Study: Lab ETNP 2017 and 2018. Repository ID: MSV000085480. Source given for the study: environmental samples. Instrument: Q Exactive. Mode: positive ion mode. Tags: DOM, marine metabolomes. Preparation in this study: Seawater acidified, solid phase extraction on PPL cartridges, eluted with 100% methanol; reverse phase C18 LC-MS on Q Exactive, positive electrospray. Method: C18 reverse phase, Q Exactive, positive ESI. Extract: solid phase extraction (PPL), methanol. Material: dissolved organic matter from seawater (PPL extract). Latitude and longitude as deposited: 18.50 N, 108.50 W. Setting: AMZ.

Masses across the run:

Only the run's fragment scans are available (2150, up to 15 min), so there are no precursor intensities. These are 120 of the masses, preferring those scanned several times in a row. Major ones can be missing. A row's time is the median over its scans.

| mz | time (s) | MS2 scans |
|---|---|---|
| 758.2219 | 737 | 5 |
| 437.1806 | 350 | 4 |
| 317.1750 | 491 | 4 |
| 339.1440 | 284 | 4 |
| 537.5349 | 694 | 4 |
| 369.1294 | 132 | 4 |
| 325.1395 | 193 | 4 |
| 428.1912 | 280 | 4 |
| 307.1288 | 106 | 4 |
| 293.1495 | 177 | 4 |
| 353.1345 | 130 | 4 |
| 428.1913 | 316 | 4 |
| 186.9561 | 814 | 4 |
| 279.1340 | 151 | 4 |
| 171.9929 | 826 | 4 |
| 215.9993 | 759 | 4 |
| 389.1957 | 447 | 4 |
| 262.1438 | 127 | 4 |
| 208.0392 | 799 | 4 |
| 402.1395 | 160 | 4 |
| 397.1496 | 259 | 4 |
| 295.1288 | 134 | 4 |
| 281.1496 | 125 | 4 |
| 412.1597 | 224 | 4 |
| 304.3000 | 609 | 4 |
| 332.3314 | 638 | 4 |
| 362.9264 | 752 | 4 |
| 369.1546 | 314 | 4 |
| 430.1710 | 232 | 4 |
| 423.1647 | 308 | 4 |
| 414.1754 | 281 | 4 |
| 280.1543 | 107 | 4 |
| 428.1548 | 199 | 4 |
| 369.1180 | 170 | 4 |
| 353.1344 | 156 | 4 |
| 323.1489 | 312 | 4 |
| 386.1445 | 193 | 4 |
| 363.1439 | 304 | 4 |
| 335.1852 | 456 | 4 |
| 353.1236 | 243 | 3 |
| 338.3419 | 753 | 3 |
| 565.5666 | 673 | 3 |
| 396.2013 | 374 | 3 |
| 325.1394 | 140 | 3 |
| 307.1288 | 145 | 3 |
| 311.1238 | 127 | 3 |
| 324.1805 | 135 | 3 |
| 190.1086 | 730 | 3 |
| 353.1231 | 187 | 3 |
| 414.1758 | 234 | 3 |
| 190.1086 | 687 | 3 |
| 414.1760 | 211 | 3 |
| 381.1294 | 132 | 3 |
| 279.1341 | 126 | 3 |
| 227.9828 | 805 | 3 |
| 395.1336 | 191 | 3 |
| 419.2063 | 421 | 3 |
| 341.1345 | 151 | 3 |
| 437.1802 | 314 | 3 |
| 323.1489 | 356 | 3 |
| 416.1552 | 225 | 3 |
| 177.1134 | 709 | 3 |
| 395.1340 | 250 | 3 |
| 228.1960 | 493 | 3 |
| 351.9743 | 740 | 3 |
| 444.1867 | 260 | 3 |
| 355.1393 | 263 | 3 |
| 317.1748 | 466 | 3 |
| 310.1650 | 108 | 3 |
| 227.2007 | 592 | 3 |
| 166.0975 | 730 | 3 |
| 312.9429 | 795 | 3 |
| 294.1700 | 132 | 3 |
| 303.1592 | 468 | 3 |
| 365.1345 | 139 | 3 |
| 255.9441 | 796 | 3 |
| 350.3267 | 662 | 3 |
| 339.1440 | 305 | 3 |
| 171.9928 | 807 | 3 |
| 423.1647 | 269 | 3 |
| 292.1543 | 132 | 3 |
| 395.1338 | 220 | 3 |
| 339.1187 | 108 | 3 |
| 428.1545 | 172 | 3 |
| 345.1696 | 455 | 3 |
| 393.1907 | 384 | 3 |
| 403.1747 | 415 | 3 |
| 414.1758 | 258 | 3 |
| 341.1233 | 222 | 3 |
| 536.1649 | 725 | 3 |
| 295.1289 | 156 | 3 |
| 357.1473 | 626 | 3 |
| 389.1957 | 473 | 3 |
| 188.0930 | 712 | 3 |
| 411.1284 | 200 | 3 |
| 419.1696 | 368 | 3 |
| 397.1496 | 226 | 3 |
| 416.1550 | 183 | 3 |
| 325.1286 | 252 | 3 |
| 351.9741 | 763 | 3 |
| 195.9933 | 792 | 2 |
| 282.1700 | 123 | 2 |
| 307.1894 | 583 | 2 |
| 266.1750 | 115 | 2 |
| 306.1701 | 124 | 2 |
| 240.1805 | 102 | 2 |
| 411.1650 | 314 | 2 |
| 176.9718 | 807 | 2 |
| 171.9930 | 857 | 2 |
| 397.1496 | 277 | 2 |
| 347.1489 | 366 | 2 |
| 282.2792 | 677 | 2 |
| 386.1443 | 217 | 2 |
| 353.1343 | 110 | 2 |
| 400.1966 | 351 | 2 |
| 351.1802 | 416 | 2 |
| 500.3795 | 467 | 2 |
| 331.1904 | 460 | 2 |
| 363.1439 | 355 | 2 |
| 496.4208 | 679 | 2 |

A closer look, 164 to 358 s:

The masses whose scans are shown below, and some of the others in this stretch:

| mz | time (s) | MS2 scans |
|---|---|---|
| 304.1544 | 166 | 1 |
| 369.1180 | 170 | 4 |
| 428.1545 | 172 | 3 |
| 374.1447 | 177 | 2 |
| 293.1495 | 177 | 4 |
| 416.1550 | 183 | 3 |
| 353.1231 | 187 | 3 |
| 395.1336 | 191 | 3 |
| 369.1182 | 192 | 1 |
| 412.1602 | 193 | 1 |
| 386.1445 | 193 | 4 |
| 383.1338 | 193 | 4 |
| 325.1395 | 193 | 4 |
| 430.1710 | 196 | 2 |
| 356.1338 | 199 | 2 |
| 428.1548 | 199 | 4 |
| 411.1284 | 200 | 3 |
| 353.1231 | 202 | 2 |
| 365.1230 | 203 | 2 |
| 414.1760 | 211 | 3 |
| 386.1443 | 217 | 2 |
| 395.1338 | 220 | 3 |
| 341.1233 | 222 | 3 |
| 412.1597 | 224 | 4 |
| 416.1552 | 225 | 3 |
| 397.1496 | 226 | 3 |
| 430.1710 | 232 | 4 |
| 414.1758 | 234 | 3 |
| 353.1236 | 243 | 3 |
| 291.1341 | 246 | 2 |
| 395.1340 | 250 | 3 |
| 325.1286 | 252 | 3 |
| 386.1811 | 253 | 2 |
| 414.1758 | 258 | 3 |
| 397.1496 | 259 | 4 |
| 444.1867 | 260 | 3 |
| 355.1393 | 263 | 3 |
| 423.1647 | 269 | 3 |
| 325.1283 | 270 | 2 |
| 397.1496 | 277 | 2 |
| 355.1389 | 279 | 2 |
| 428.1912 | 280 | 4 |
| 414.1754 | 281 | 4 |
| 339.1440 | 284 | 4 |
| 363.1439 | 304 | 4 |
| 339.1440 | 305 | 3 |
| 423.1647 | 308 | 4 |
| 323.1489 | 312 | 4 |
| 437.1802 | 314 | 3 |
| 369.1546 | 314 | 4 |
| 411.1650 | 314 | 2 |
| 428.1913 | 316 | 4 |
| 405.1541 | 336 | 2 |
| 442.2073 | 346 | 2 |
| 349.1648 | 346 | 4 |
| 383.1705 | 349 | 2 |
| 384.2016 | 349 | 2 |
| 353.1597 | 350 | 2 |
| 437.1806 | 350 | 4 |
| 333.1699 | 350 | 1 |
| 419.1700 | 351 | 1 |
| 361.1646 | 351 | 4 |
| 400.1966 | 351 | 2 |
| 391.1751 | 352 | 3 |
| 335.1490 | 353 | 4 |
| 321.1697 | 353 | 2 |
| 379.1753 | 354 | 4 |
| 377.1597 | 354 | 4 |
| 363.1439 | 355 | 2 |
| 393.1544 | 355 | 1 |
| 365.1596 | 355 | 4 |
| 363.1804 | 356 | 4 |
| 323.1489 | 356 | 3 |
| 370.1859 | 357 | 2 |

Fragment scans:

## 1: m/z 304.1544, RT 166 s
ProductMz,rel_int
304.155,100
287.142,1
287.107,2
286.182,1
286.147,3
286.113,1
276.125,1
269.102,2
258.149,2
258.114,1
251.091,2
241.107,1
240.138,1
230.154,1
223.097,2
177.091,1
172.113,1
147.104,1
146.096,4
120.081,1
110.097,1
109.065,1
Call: Composition C17H22NO4+; not identified further. Estimated probability 0.99.
Possible structures for C17H21NO4 [M+H]+ (probability):
- 0.10 Hydromorphinol, CN1CCC23c4c5ccc(O)c4OC2C(O)CCC3(O)C1C5
- 0.90 none of these
Peaks:
- m/z 109.065 C7H9O+ (C10H13NO3 lost)
- m/z 110.097 C7H12N+ (C10H10O4 lost)
- m/z 120.081 C8H10N+ (C9H12O4 lost)
- m/z 146.096 C10H12N+ (C7H10O4 lost)
- m/z 147.104 C10H13N+•
- m/z 172.113 C12H14N+ (C5H8O4 lost)
- m/z 177.091 C11H13O2+ (C6H9NO2 lost)
- m/z 223.097 C12H15O4+ (C5H7N lost)
- m/z 230.154 C15H20NO+ (C2H2O3 lost)
- m/z 240.138 C16H18NO+ (CH2O2 + H2O lost)
- m/z 258.149 C16H20NO2+ (CH2O2 lost)
- m/z 304.155 C17H22NO4+ (precursor)

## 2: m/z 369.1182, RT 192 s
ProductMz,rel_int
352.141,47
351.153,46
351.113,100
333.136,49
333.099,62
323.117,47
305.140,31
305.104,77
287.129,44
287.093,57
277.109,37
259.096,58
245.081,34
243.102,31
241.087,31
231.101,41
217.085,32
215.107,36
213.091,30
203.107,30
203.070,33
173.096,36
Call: No confident formula. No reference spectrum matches.

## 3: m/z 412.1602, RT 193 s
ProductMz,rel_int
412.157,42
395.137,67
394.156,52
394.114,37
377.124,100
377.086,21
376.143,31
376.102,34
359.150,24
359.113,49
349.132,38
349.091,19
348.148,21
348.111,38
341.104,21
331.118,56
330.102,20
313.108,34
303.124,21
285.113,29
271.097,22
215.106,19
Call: C19H26NO9+; most likely C19H22O9 as [M+NH4]+. No structure assigned. This scan alone may not settle the call. Estimated probability 0.72.
Possible structures for C19H22O9 [M+NH4]+ (probability):
- 0.09 Podolactone B, CC(O)(CO)C1OC(=O)C=C2C3(C)C4OC4C(O)C4(C)C(=O)OC(C43)C3OC231
- 0.05 CC(O)(CO)C1OC(=O)C=C2C3(C)C(O)C4OC4C4(C)C(=O)OC(C34)C3OC231
- 0.86 none of these
Peaks:
- m/z 215.106 C14H15O2+ (C5H11NO7 lost)
- m/z 271.097 C16H15O4+
- m/z 285.113 C17H17O4+
- m/z 303.124 C17H19O5+ (C2H7NO4 lost)
- m/z 313.108 C18H17O5+
- m/z 331.118 C18H19O6+
- m/z 341.104 C19H17O6+
- m/z 349.091 C17H17O8+
- m/z 359.113 C19H19O7+ (2 H2O + NH3 lost)
- m/z 377.124 C19H21O8+ (H2O + NH3 lost)
- m/z 412.157 C19H26NO9+ (precursor)

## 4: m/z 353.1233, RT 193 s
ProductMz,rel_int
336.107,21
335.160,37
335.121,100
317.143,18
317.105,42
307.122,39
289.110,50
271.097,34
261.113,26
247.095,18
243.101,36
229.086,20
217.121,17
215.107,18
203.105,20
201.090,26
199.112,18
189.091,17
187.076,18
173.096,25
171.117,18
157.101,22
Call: Small ions: 157.101 C12H13+. No confident formula. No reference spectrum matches.

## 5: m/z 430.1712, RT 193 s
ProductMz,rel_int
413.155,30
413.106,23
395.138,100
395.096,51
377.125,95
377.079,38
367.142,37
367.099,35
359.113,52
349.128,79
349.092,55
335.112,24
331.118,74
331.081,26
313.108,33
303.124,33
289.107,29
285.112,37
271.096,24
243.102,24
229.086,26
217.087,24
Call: Composition C19H28NO10+; not identified further. Estimated probability 1.00.
Peaks:
- m/z 217.087 C13H13O3+
- m/z 229.086 C14H13O3+
- m/z 271.096 C16H15O4+
- m/z 285.112 C17H17O4+
- m/z 289.107 C16H17O5+
- m/z 303.124 C17H19O5+
- m/z 313.108 C18H17O5+
- m/z 331.081 C17H15O7+
- m/z 331.118 C18H19O6+
- m/z 335.112 C17H19O7+
- m/z 349.092 C17H17O8+
- m/z 349.128 C18H21O7+
- m/z 359.113 C19H19O7+

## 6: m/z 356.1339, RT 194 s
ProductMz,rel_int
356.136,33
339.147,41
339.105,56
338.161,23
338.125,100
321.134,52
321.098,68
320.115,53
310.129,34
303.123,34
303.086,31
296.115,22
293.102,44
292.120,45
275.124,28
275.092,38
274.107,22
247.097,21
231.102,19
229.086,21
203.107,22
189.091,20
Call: Best ion formula, uncertain: C16H22NO8+. Estimated probability 0.53.
Peaks:
- m/z 189.091 C12H13O2+ (C4H9NO6 lost)
- m/z 203.107 C13H15O2+ (C3H7NO6 lost)
- m/z 229.086 C14H13O3+
- m/z 231.102 C14H15O3+ (C2H7NO5 lost)
- m/z 247.097 C14H15O4+ (C2H7NO4 lost)
- m/z 274.107 C15H16NO4+
- m/z 275.092 C15H15O5+
- m/z 292.120 C15H18NO5+ (CH2O2 + H2O lost)
- m/z 293.102 C15H17O6+ (CH5NO2 lost)
- m/z 303.086 C16H15O6+ (2 H2O + NH3 lost)
- m/z 310.129 C15H20NO6+ (CH2O2 lost)
- m/z 320.115 C16H18NO6+ (2 H2O lost)
- m/z 321.098 C16H17O7+ (H2O + NH3 lost)
- m/z 338.125 C16H20NO7+ (H2O lost)
- m/z 356.136 C16H22NO8+ (precursor)

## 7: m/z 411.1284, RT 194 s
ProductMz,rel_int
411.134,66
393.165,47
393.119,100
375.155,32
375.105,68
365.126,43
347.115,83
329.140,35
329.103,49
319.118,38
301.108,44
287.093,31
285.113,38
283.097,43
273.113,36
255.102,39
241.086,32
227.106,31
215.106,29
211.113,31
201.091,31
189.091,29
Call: Losses from the precursor: H2O to 393.119. No confident formula. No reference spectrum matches.

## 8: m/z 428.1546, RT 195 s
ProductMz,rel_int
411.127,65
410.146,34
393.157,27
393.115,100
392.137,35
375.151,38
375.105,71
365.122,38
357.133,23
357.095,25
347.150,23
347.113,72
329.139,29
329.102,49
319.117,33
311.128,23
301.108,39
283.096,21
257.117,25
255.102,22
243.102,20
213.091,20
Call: Composition C19H26NO10+; not identified further. Estimated probability 0.99.
Peaks:
- m/z 213.091 C14H13O2+
- m/z 243.102 C15H15O3+ (C4H11NO7 lost)
- m/z 255.102 C16H15O3+
- m/z 257.117 C16H17O3+ (C3H9NO7 lost)
- m/z 283.096 C17H15O4+
- m/z 301.108 C17H17O5+
- m/z 319.117 C17H19O6+ (C2H7NO4 lost)
- m/z 329.102 C18H17O6+
- m/z 347.113 C18H19O7+
- m/z 365.122 C18H21O8+ (CH5NO2 lost)
- m/z 410.146 C19H24NO9+ (H2O lost)

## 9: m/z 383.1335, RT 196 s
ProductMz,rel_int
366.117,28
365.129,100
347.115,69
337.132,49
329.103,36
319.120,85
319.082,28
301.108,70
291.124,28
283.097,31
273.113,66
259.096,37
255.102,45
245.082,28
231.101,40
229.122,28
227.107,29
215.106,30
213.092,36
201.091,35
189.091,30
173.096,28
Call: Losses from the precursor: 3 H2O to 329.103. No confident formula. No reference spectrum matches.

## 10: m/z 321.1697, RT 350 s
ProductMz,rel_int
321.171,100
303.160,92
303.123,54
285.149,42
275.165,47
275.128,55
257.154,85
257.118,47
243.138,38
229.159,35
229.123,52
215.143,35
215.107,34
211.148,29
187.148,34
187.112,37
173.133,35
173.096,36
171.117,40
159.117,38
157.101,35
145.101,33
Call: C18H25O5+; most likely C18H24O5 as [M+H]+. No structure assigned. Estimated probability 0.88.
Peaks:
- m/z 145.101 C11H13+ (C7H12O5 lost)
- m/z 157.101 C12H13+ (C6H12O5 lost)
- m/z 159.117 C12H15+ (C6H10O5 lost)
- m/z 171.117 C13H15+ (C5H10O5 lost)
- m/z 173.096 C12H13O+ (C6H12O4 lost)
- m/z 173.133 C13H17+ (C5H8O5 lost)
- m/z 187.112 C13H15O+ (C5H10O4 lost)
- m/z 187.148 C14H19+ (C4H6O5 lost)
- m/z 211.148 C16H19+ (C2H6O5 lost)
- m/z 215.107 C14H15O2+ (C4H10O3 lost)
- m/z 215.143 C15H19O+ (C3H6O4 lost)
- m/z 229.123 C15H17O2+ (C3H8O3 lost)
- m/z 229.159 C16H21O+ (C2H4O4 lost)
- m/z 243.138 C16H19O2+ (C2H6O3 lost)
- m/z 257.118 C16H17O3+
- m/z 257.154 C17H21O2+ (CH2O2 + H2O lost)
- m/z 275.128 C16H19O4+ (C2H6O lost)
- m/z 275.165 C17H23O3+ (CH2O2 lost)
- m/z 285.149 C18H21O3+ (2 H2O lost)
- m/z 303.160 C18H23O4+ (H2O lost)
- m/z 321.171 C18H25O5+ (precursor)

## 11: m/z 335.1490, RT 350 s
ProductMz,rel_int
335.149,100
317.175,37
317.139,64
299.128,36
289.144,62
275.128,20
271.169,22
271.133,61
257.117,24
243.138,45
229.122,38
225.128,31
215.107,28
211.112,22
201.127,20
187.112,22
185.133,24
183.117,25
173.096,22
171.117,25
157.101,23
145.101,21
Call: Composition C18H23O6+; not identified further. Estimated probability 1.00.
Peaks:
- m/z 145.101 C11H13+ (C7H10O6 lost)
- m/z 157.101 C12H13+ (C6H10O6 lost)
- m/z 171.117 C13H15+ (C5H8O6 lost)
- m/z 173.096 C12H13O+ (C6H10O5 lost)
- m/z 183.117 C14H15+ (C4H8O6 lost)
- m/z 185.133 C14H17+ (C4H6O6 lost)
- m/z 187.112 C13H15O+ (C5H8O5 lost)
- m/z 201.127 C14H17O+ (C4H6O5 lost)
- m/z 211.112 C15H15O+ (C3H8O5 lost)
- m/z 215.107 C14H15O2+ (C4H8O4 lost)
- m/z 225.128 C16H17O+ (C2H6O5 lost)
- m/z 229.122 C15H17O2+ (C3H6O4 lost)
- m/z 243.138 C16H19O2+ (C2H4O4 lost)
- m/z 257.117 C16H17O3+ (C2H6O3 lost)
- m/z 271.133 C17H19O3+ (CH2O2 + H2O lost)
- m/z 275.128 C16H19O4+ (C2H4O2 lost)
- m/z 289.144 C17H21O4+ (CH2O2 lost)
- m/z 299.128 C18H19O4+ (2 H2O lost)
- m/z 317.139 C18H21O5+ (H2O lost)
- m/z 335.149 C18H23O6+ (precursor)

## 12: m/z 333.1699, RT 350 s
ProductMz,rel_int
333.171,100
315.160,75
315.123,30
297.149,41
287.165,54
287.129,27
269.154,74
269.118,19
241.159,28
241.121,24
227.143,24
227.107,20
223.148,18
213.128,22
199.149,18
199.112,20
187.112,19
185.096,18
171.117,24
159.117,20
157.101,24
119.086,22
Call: Composition C19H25O5+; not identified further. Estimated probability 1.00.
Peaks:
- m/z 119.086 C9H11+
- m/z 157.101 C12H13+ (C7H12O5 lost)
- m/z 159.117 C12H15+ (C7H10O5 lost)
- m/z 171.117 C13H15+ (C6H10O5 lost)
- m/z 185.096 C13H13O+ (C6H12O4 lost)
- m/z 187.112 C13H15O+ (C6H10O4 lost)
- m/z 199.112 C14H15O+ (C5H10O4 lost)
- m/z 199.149 C15H19+ (C4H6O5 lost)
- m/z 213.128 C15H17O+ (C4H8O4 lost)
- m/z 223.148 C17H19+ (C2H6O5 lost)
- m/z 227.107 C15H15O2+ (C4H10O3 lost)
- m/z 227.143 C16H19O+ (C3H6O4 lost)
- m/z 241.159 C17H21O+ (C2H4O4 lost)
- m/z 269.118 C17H17O3+
- m/z 269.154 C18H21O2+ (CH2O2 + H2O lost)
- m/z 287.129 C17H19O4+ (C2H6O lost)
- m/z 287.165 C18H23O3+ (CH2O2 lost)
- m/z 297.149 C19H21O3+ (2 H2O lost)
- m/z 315.160 C19H23O4+ (H2O lost)
- m/z 333.171 C19H25O5+ (precursor)

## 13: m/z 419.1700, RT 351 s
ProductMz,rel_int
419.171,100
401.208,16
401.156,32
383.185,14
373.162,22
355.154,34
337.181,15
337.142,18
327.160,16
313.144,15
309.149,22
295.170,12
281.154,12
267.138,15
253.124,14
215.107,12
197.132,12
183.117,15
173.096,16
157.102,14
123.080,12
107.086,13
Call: Composition C22H27O8+; not identified further. Estimated probability 0.95.
Peaks:
- m/z 107.086 C8H11+
- m/z 123.080 C8H11O+
- m/z 157.102 C12H13+
- m/z 173.096 C12H13O+
- m/z 183.117 C14H15+
- m/z 197.132 C15H17+
- m/z 215.107 C14H15O2+
- m/z 253.124 C17H17O2+ (C5H10O6 lost)
- m/z 267.138 C18H19O2+ (C4H8O6 lost)
- m/z 281.154 C19H21O2+ (C3H6O6 lost)
- m/z 295.170 C20H23O2+ (C2H4O6 lost)
- m/z 309.149 C20H21O3+ (C2H6O5 lost)
- m/z 313.144 C19H21O4+ (C3H6O4 lost)
- m/z 327.160 C20H23O4+ (C2H4O4 lost)
- m/z 337.142 C21H21O4+
- m/z 355.154 C21H23O5+ (CH2O2 + H2O lost)
- m/z 419.171 C22H27O8+ (precursor)

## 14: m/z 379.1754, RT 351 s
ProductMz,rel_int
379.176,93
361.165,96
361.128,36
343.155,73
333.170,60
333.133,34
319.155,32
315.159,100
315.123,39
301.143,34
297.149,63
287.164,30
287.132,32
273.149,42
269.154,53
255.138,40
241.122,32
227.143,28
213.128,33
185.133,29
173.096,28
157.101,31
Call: Composition C20H27O7+; not identified further. Estimated probability 1.00.
Peaks:
- m/z 157.101 C12H13+
- m/z 173.096 C12H13O+
- m/z 185.133 C14H17+ (C6H10O7 lost)
- m/z 213.128 C15H17O+ (C5H10O6 lost)
- m/z 227.143 C16H19O+ (C4H8O6 lost)
- m/z 241.122 C16H17O2+ (C4H10O5 lost)
- m/z 255.138 C17H19O2+ (C3H8O5 lost)
- m/z 269.154 C18H21O2+ (C2H6O5 lost)
- m/z 273.149 C17H21O3+ (C3H6O4 lost)
- m/z 287.164 C18H23O3+ (C2H4O4 lost)
- m/z 297.149 C19H21O3+
- m/z 301.143 C18H21O4+ (C2H6O3 lost)
- m/z 315.123 C18H19O5+
- m/z 315.159 C19H23O4+ (CH2O2 + H2O lost)
- m/z 319.155 C18H23O5+ (C2H4O2 lost)
- m/z 333.133 C18H21O6+ (C2H6O lost)
- m/z 333.170 C19H25O5+ (CH2O2 lost)
- m/z 343.155 C20H23O5+ (2 H2O lost)
- m/z 361.165 C20H25O6+ (H2O lost)
- m/z 379.176 C20H27O7+ (precursor)

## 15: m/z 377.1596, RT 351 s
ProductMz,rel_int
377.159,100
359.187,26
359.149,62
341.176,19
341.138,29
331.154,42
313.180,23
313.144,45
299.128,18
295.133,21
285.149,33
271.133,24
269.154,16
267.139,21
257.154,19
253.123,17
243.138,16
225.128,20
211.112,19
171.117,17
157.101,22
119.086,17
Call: Composition C20H25O7+; not identified further. Estimated probability 1.00.
Peaks:
- m/z 119.086 C9H11+
- m/z 157.101 C12H13+
- m/z 171.117 C13H15+
- m/z 211.112 C15H15O+ (C5H10O6 lost)
- m/z 225.128 C16H17O+ (C4H8O6 lost)
- m/z 243.138 C16H19O2+ (C4H6O5 lost)
- m/z 253.123 C17H17O2+ (C3H8O5 lost)
- m/z 257.154 C17H21O2+ (C3H4O5 lost)
- m/z 267.139 C18H19O2+ (C2H6O5 lost)
- m/z 269.154 C18H21O2+ (C2H4O5 lost)
- m/z 271.133 C17H19O3+ (C3H6O4 lost)
- m/z 285.149 C18H21O3+ (C2H4O4 lost)
- m/z 295.133 C19H19O3+
- m/z 299.128 C18H19O4+ (C2H6O3 lost)
- m/z 313.144 C19H21O4+ (CH2O2 + H2O lost)
- m/z 331.154 C19H23O5+ (CH2O2 lost)
- m/z 341.138 C20H21O5+ (2 H2O lost)
- m/z 359.149 C20H23O6+ (H2O lost)
- m/z 377.159 C20H25O7+ (precursor)

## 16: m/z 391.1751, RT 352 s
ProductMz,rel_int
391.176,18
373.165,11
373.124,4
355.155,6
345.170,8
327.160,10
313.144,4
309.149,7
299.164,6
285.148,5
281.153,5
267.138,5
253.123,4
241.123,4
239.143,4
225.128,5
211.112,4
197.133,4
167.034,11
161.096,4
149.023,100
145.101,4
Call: Composition C21H27O7+; not identified further. Estimated probability 1.00.
Peaks:
- m/z 145.101 C11H13+
- m/z 149.023 C8H5O3+
- m/z 167.034 C8H7O4+
- m/z 225.128 C16H17O+ (C5H10O6 lost)
- m/z 253.123 C17H17O2+ (C4H10O5 lost)
- m/z 267.138 C18H19O2+ (C3H8O5 lost)
- m/z 281.153 C19H21O2+ (C2H6O5 lost)
- m/z 285.148 C18H21O3+ (C3H6O4 lost)
- m/z 299.164 C19H23O3+ (C2H4O4 lost)
- m/z 309.149 C20H21O3+
- m/z 327.160 C20H23O4+ (CH2O2 + H2O lost)
- m/z 345.170 C20H25O5+ (CH2O2 lost)
- m/z 355.155 C21H23O5+ (2 H2O lost)
- m/z 373.165 C21H25O6+ (H2O lost)
- m/z 391.176 C21H27O7+ (precursor)

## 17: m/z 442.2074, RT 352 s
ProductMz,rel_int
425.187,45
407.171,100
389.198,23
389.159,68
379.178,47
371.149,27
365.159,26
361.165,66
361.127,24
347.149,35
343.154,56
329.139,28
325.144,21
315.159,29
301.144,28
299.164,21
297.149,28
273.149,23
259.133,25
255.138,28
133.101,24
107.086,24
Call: C21H32NO9+; most likely C21H28O9 as [M+NH4]+. No structure assigned. Estimated probability 0.94.
Peaks:
- m/z 107.086 C8H11+
- m/z 133.101 C10H13+
- m/z 259.133 C16H19O3+ (C5H13NO6 lost)
- m/z 273.149 C17H21O3+ (C4H11NO6 lost)
- m/z 297.149 C19H21O3+
- m/z 299.164 C19H23O3+
- m/z 301.144 C18H21O4+
- m/z 315.159 C19H23O4+
- m/z 325.144 C20H21O4+
- m/z 329.139 C19H21O5+
- m/z 343.154 C20H23O5+
- m/z 347.149 C19H23O6+
- m/z 361.165 C20H25O6+
- m/z 365.159 C19H25O7+ (C2H7NO2 lost)
- m/z 371.149 C21H23O6+
- m/z 389.159 C21H25O7+ (2 H2O + NH3 lost)
- m/z 407.171 C21H27O8+ (H2O + NH3 lost)

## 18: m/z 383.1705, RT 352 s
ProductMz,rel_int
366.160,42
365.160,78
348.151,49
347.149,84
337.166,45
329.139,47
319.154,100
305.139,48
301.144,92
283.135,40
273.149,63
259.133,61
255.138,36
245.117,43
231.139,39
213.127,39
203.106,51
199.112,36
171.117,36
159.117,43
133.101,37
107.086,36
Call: Composition C19H27O8+; not identified further. Estimated probability 1.00.
Peaks:
- m/z 107.086 C8H11+
- m/z 133.101 C10H13+
- m/z 159.117 C12H15+
- m/z 171.117 C13H15+
- m/z 199.112 C14H15O+ (C5H12O7 lost)
- m/z 203.106 C13H15O2+ (C6H12O6 lost)
- m/z 213.127 C15H17O+ (C4H10O7 lost)
- m/z 231.139 C15H19O2+ (C4H8O6 lost)
- m/z 245.117 C15H17O3+ (C4H10O5 lost)
- m/z 255.138 C17H19O2+
- m/z 259.133 C16H19O3+ (C3H8O5 lost)
- m/z 273.149 C17H21O3+ (C2H6O5 lost)
- m/z 301.144 C18H21O4+
- m/z 305.139 C17H21O5+ (C2H6O3 lost)
- m/z 319.154 C18H23O5+ (CH2O2 + H2O lost)
- m/z 329.139 C19H21O5+ (3 H2O lost)
- m/z 337.166 C18H25O6+ (CH2O2 lost)
- m/z 347.149 C19H23O6+ (2 H2O lost)
- m/z 365.160 C19H25O7+ (H2O lost)

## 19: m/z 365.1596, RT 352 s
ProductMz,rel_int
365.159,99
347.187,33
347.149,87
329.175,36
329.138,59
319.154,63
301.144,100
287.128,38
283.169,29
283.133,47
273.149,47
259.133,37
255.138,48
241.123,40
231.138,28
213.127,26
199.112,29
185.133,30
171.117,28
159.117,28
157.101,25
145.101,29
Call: Composition C19H25O7+; not identified further. Estimated probability 1.00.
Peaks:
- m/z 145.101 C11H13+
- m/z 157.101 C12H13+
- m/z 159.117 C12H15+
- m/z 171.117 C13H15+ (C6H10O7 lost)
- m/z 185.133 C14H17+ (C5H8O7 lost)
- m/z 199.112 C14H15O+ (C5H10O6 lost)
- m/z 213.127 C15H17O+ (C4H8O6 lost)
- m/z 231.138 C15H19O2+ (C4H6O5 lost)
- m/z 241.123 C16H17O2+ (C3H8O5 lost)
- m/z 255.138 C17H19O2+ (C2H6O5 lost)
- m/z 259.133 C16H19O3+ (C3H6O4 lost)
- m/z 273.149 C17H21O3+ (C2H4O4 lost)
- m/z 283.133 C18H19O3+
- m/z 287.128 C17H19O4+ (C2H6O3 lost)
- m/z 301.144 C18H21O4+ (CH2O2 + H2O lost)
- m/z 319.154 C18H23O5+ (CH2O2 lost)
- m/z 329.138 C19H21O5+ (2 H2O lost)
- m/z 347.149 C19H23O6+ (H2O lost)
- m/z 365.159 C19H25O7+ (precursor)

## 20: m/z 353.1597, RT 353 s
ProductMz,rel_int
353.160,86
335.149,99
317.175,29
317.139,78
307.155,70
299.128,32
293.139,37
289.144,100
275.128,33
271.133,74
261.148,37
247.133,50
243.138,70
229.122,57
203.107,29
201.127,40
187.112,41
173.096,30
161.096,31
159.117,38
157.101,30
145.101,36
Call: Composition C18H25O7+; not identified further. Estimated probability 0.99.
Peaks:
- m/z 145.101 C11H13+
- m/z 157.101 C12H13+ (C6H12O7 lost)
- m/z 159.117 C12H15+ (C6H10O7 lost)
- m/z 161.096 C11H13O+ (C7H12O6 lost)
- m/z 173.096 C12H13O+ (C6H12O6 lost)
- m/z 187.112 C13H15O+ (C5H10O6 lost)
- m/z 201.127 C14H17O+ (C4H8O6 lost)
- m/z 203.107 C13H15O2+ (C5H10O5 lost)
- m/z 229.122 C15H17O2+ (C3H8O5 lost)
- m/z 243.138 C16H19O2+ (C2H6O5 lost)
- m/z 247.133 C15H19O3+ (C3H6O4 lost)
- m/z 261.148 C16H21O3+ (C2H4O4 lost)
- m/z 271.133 C17H19O3+
- m/z 275.128 C16H19O4+ (C2H6O3 lost)
- m/z 289.144 C17H21O4+ (CH2O2 + H2O lost)
- m/z 293.139 C16H21O5+ (C2H4O2 lost)
- m/z 299.128 C18H19O4+ (3 H2O lost)
- m/z 307.155 C17H23O5+ (CH2O2 lost)
- m/z 317.139 C18H21O5+ (2 H2O lost)
- m/z 335.149 C18H23O6+ (H2O lost)
- m/z 353.160 C18H25O7+ (precursor)

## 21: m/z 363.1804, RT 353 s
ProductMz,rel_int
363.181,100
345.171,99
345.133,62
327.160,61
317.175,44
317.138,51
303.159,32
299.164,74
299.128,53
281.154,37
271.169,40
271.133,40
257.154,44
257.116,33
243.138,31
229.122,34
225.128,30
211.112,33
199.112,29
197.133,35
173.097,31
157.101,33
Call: C20H27O6+; most likely C20H26O6 as [M+H]+. No structure assigned. Estimated probability 0.92.
Peaks:
- m/z 157.101 C12H13+
- m/z 173.097 C12H13O+ (C8H14O5 lost)
- m/z 197.133 C15H17+ (C5H10O6 lost)
- m/z 199.112 C14H15O+ (C6H12O5 lost)
- m/z 211.112 C15H15O+ (C5H12O5 lost)
- m/z 225.128 C16H17O+ (C4H10O5 lost)
- m/z 229.122 C15H17O2+ (C5H10O4 lost)
- m/z 243.138 C16H19O2+ (C4H8O4 lost)
- m/z 257.116 C16H17O3+ (C4H10O3 lost)
- m/z 257.154 C17H21O2+ (C3H6O4 lost)
- m/z 271.133 C17H19O3+ (C3H8O3 lost)
- m/z 271.169 C18H23O2+ (C2H4O4 lost)
- m/z 281.154 C19H21O2+
- m/z 299.128 C18H19O4+
- m/z 299.164 C19H23O3+ (CH2O2 + H2O lost)
- m/z 303.159 C18H23O4+ (C2H4O2 lost)
- m/z 317.138 C18H21O5+ (C2H6O lost)
- m/z 317.175 C19H25O4+ (CH2O2 lost)
- m/z 327.160 C20H23O4+ (2 H2O lost)
- m/z 345.171 C20H25O5+ (H2O lost)
- m/z 363.181 C20H27O6+ (precursor)

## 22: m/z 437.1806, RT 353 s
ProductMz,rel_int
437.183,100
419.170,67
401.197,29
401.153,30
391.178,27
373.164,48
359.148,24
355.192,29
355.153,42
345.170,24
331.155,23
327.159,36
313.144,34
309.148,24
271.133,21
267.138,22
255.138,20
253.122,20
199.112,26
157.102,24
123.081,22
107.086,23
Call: C22H29O9+; most likely C22H28O9 as [M+H]+. No structure assigned. Estimated probability 0.87. Class: Prenol lipids.
Peaks:
- m/z 107.086 C8H11+
- m/z 123.081 C8H11O+
- m/z 157.102 C12H13+
- m/z 199.112 C14H15O+
- m/z 253.122 C17H17O2+ (C5H12O7 lost)
- m/z 255.138 C17H19O2+ (C5H10O7 lost)
- m/z 267.138 C18H19O2+ (C4H10O7 lost)
- m/z 271.133 C17H19O3+ (C5H10O6 lost)
- m/z 309.148 C20H21O3+
- m/z 313.144 C19H21O4+ (C3H8O5 lost)
- m/z 327.159 C20H23O4+ (C2H6O5 lost)
- m/z 331.155 C19H23O5+ (C3H6O4 lost)
- m/z 345.170 C20H25O5+ (C2H4O4 lost)
- m/z 355.153 C21H23O5+
- m/z 359.148 C20H23O6+ (C2H6O3 lost)
- m/z 373.164 C21H25O6+ (CH2O2 + H2O lost)
- m/z 419.170 C22H27O8+ (H2O lost)
- m/z 437.183 C22H29O9+ (precursor)

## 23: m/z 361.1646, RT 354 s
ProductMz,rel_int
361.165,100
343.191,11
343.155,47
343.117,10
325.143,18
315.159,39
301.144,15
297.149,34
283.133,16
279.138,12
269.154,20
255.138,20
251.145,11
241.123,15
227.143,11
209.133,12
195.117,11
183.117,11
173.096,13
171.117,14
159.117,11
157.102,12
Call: Composition C20H25O6+; not identified further. Estimated probability 1.00.
Peaks:
- m/z 157.102 C12H13+
- m/z 159.117 C12H15+
- m/z 171.117 C13H15+ (C7H10O6 lost)
- m/z 173.096 C12H13O+ (C8H12O5 lost)
- m/z 183.117 C14H15+ (C6H10O6 lost)
- m/z 195.117 C15H15+ (C5H10O6 lost)
- m/z 209.133 C16H17+ (C4H8O6 lost)
- m/z 227.143 C16H19O+ (C4H6O5 lost)
- m/z 241.123 C16H17O2+ (C4H8O4 lost)
- m/z 255.138 C17H19O2+ (C3H6O4 lost)
- m/z 269.154 C18H21O2+ (C2H4O4 lost)
- m/z 279.138 C19H19O2+
- m/z 283.133 C18H19O3+ (C2H6O3 lost)
- m/z 297.149 C19H21O3+ (CH2O2 + H2O lost)
- m/z 301.144 C18H21O4+ (C2H4O2 lost)
- m/z 315.159 C19H23O4+ (CH2O2 lost)
- m/z 325.143 C20H21O4+ (2 H2O lost)
- m/z 343.155 C20H23O5+ (H2O lost)
- m/z 361.165 C20H25O6+ (precursor)

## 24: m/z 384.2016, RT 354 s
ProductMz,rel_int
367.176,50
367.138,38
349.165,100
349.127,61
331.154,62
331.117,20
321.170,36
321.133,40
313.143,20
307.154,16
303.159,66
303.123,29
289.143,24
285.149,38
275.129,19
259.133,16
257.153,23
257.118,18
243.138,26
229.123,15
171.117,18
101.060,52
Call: C19H30NO7+; most likely C19H26O7 as [M+NH4]+. No structure assigned. Estimated probability 0.95.
Peaks:
- m/z 101.060 C5H9O2+
- m/z 171.117 C13H15+
- m/z 243.138 C16H19O2+
- m/z 257.118 C16H17O3+
- m/z 257.153 C17H21O2+
- m/z 259.133 C16H19O3+
- m/z 275.129 C16H19O4+
- m/z 285.149 C18H21O3+
- m/z 289.143 C17H21O4+
- m/z 303.123 C17H19O5+
- m/z 303.159 C18H23O4+
- m/z 307.154 C17H23O5+ (C2H7NO2 lost)
- m/z 313.143 C19H21O4+
- m/z 321.133 C17H21O6+
- m/z 321.170 C18H25O5+ (CH5NO2 lost)
- m/z 331.154 C19H23O5+ (2 H2O + NH3 lost)
- m/z 349.165 C19H25O6+ (H2O + NH3 lost)
- m/z 367.176 C19H27O7+ (NH3 lost)

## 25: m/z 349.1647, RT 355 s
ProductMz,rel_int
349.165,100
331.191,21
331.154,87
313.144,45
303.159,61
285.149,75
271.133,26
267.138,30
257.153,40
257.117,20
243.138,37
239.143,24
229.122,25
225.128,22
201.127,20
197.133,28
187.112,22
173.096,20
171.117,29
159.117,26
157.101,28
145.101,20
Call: Composition C19H25O6+; not identified further. Estimated probability 1.00.
Peaks:
- m/z 145.101 C11H13+
- m/z 157.101 C12H13+ (C7H12O6 lost)
- m/z 159.117 C12H15+ (C7H10O6 lost)
- m/z 171.117 C13H15+ (C6H10O6 lost)
- m/z 173.096 C12H13O+ (C7H12O5 lost)
- m/z 187.112 C13H15O+ (C6H10O5 lost)
- m/z 197.133 C15H17+ (C4H8O6 lost)
- m/z 201.127 C14H17O+ (C5H8O5 lost)
- m/z 225.128 C16H17O+ (C3H8O5 lost)
- m/z 229.122 C15H17O2+ (C4H8O4 lost)
- m/z 239.143 C17H19O+ (C2H6O5 lost)
- m/z 243.138 C16H19O2+ (C3H6O4 lost)
- m/z 257.117 C16H17O3+ (C3H8O3 lost)
- m/z 257.153 C17H21O2+ (C2H4O4 lost)
- m/z 267.138 C18H19O2+
- m/z 271.133 C17H19O3+ (C2H6O3 lost)
- m/z 285.149 C18H21O3+ (CH2O2 + H2O lost)
- m/z 303.159 C18H23O4+ (CH2O2 lost)
- m/z 313.144 C19H21O4+ (2 H2O lost)
- m/z 331.154 C19H23O5+ (H2O lost)
- m/z 349.165 C19H25O6+ (precursor)

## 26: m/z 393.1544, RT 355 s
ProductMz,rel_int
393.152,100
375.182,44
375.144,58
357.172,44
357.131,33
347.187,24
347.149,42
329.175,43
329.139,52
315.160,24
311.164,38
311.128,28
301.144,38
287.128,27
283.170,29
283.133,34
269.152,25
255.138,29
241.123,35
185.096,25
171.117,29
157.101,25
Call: C20H25O8+; most likely C20H24O8 as [M+H]+. No structure assigned. Estimated probability 0.90.
Peaks:
- m/z 157.101 C12H13+
- m/z 171.117 C13H15+
- m/z 185.096 C13H13O+
- m/z 241.123 C16H17O2+ (C4H8O6 lost)
- m/z 255.138 C17H19O2+ (C3H6O6 lost)
- m/z 283.133 C18H19O3+ (C2H6O5 lost)
- m/z 287.128 C17H19O4+ (C3H6O4 lost)
- m/z 301.144 C18H21O4+ (C2H4O4 lost)
- m/z 311.128 C19H19O4+
- m/z 315.160 C19H23O4+ (CH2O4 lost)
- m/z 329.139 C19H21O5+ (CH2O2 + H2O lost)
- m/z 347.149 C19H23O6+ (CH2O2 lost)
- m/z 375.144 C20H23O7+ (H2O lost)
- m/z 393.152 C20H25O8+ (precursor)

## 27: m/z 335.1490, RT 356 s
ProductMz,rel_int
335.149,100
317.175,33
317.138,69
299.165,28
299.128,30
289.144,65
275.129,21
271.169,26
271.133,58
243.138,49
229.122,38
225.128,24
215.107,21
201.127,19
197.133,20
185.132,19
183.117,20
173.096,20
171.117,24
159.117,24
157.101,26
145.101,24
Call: Composition C18H23O6+; not identified further. Estimated probability 1.00.
Peaks:
- m/z 145.101 C11H13+ (C7H10O6 lost)
- m/z 157.101 C12H13+ (C6H10O6 lost)
- m/z 159.117 C12H15+ (C6H8O6 lost)
- m/z 171.117 C13H15+ (C5H8O6 lost)
- m/z 173.096 C12H13O+ (C6H10O5 lost)
- m/z 183.117 C14H15+ (C4H8O6 lost)
- m/z 185.132 C14H17+ (C4H6O6 lost)
- m/z 197.133 C15H17+ (C3H6O6 lost)
- m/z 201.127 C14H17O+ (C4H6O5 lost)
- m/z 215.107 C14H15O2+ (C4H8O4 lost)
- m/z 225.128 C16H17O+ (C2H6O5 lost)
- m/z 229.122 C15H17O2+ (C3H6O4 lost)
- m/z 243.138 C16H19O2+ (C2H4O4 lost)
- m/z 271.133 C17H19O3+ (CH2O2 + H2O lost)
- m/z 275.129 C16H19O4+ (C2H4O2 lost)
- m/z 289.144 C17H21O4+ (CH2O2 lost)
- m/z 299.128 C18H19O4+ (2 H2O lost)
- m/z 317.138 C18H21O5+ (H2O lost)
- m/z 335.149 C18H23O6+ (precursor)

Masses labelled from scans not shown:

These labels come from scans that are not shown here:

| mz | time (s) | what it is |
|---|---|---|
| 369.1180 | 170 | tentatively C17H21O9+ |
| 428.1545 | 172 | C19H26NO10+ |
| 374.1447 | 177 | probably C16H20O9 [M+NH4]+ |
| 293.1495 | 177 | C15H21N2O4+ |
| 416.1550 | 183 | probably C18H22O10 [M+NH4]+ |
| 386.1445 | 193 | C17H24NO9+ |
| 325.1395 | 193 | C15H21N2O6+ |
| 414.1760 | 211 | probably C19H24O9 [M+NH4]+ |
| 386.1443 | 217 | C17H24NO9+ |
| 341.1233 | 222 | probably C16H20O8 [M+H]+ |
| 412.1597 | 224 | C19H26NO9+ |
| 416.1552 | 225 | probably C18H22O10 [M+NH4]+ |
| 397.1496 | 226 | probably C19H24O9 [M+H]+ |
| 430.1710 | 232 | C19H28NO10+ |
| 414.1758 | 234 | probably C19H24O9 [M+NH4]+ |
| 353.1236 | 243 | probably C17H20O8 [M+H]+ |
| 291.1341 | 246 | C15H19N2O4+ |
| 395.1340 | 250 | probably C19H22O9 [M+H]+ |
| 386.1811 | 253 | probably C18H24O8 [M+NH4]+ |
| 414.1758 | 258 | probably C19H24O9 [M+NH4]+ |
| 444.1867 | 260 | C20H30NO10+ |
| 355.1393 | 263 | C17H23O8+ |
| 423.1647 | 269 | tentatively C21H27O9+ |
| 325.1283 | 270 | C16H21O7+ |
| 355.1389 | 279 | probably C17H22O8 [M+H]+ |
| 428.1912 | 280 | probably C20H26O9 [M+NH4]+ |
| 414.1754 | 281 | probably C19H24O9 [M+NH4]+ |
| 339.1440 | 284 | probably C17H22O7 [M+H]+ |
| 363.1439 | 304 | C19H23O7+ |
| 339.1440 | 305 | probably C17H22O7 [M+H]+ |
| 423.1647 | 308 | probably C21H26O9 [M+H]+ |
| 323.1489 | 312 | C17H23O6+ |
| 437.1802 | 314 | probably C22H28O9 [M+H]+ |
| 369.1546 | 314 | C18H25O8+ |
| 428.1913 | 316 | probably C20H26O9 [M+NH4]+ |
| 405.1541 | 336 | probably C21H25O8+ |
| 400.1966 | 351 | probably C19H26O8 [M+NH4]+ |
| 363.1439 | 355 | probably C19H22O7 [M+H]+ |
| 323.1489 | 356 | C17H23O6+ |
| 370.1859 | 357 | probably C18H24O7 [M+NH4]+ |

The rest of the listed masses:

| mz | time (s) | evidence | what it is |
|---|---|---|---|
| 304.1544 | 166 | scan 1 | C17H22NO4+ |
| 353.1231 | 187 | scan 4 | no label |
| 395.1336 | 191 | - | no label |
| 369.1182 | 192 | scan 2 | no label |
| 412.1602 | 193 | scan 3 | probably C19H22O9 [M+NH4]+ |
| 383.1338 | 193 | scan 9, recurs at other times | no label (perhaps background, or a peak's tail) |
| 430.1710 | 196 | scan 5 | C19H28NO10+ |
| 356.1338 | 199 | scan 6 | tentatively C16H22NO8+ |
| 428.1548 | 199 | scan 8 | C19H26NO10+ |
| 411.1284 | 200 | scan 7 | no label |
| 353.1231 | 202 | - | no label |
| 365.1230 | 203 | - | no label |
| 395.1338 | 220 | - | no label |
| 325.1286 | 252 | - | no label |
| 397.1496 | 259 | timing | probably [M+H]+ of the molecule that gives 414.1758 (C19H24O9) |
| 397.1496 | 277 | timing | probably [M+H]+ of the molecule that gives 414.1754 (C19H24O9) |
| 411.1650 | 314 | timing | probably [M+H]+ of the molecule that gives 428.1913 (C20H26O9) |
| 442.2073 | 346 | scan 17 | probably C21H28O9 [M+NH4]+ |
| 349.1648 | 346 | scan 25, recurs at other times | C19H25O6+ (perhaps background, or a peak's tail) |
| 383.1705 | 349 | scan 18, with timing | probably [M+H]+ of the molecule that gives 400.1966 (C19H26O8) |
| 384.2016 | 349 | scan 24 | probably C19H26O7 [M+NH4]+ |
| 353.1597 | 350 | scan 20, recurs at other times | C18H25O7+ (perhaps background, or a peak's tail) |
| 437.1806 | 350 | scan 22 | probably C22H28O9 [M+H]+ |
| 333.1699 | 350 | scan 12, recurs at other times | C19H25O5+ (perhaps background, or a peak's tail) |
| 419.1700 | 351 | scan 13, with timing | probably [M+H-H2O]+ of the molecule that gives 437.1806 (C22H28O9) |
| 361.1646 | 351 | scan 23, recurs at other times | C20H25O6+ (perhaps background, or a peak's tail) |
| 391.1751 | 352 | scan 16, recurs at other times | C21H27O7+ (perhaps background, or a peak's tail) |
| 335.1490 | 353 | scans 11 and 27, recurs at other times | C18H23O6+ (perhaps background, or a peak's tail) |
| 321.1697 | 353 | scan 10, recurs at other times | probably C18H24O5 [M+H]+ (perhaps background, or a peak's tail) |
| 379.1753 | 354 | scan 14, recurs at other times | C20H27O7+ (perhaps background, or a peak's tail) |
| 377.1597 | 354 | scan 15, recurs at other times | C20H25O7+ (perhaps background, or a peak's tail) |
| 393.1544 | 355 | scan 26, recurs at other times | probably C20H24O8 [M+H]+ (perhaps background, or a peak's tail) |
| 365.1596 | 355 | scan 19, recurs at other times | C19H25O7+ (perhaps background, or a peak's tail) |
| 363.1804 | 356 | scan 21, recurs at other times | probably C20H26O6 [M+H]+ (perhaps background, or a peak's tail) |

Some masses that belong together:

- At 258 s, 2 masses probably come from one molecule, C19H24O9: 414.1758 [M+NH4]+ and 397.1496 [M+H]+.
- At 281 s, 2 masses probably come from one molecule, C19H24O9: 414.1754 [M+NH4]+ and 397.1496 [M+H]+.
- At 316 s, 2 masses probably come from one molecule, C20H26O9: 428.1913 [M+NH4]+ and 411.1650 [M+H]+.
- At 350 s, 2 masses probably come from one molecule, C22H28O9: 437.1806 [M+H]+ and 419.1700 [M+H-H2O]+.
- At 351 s, 2 masses probably come from one molecule, C19H26O8: 400.1966 [M+NH4]+ and 383.1705 [M+H]+.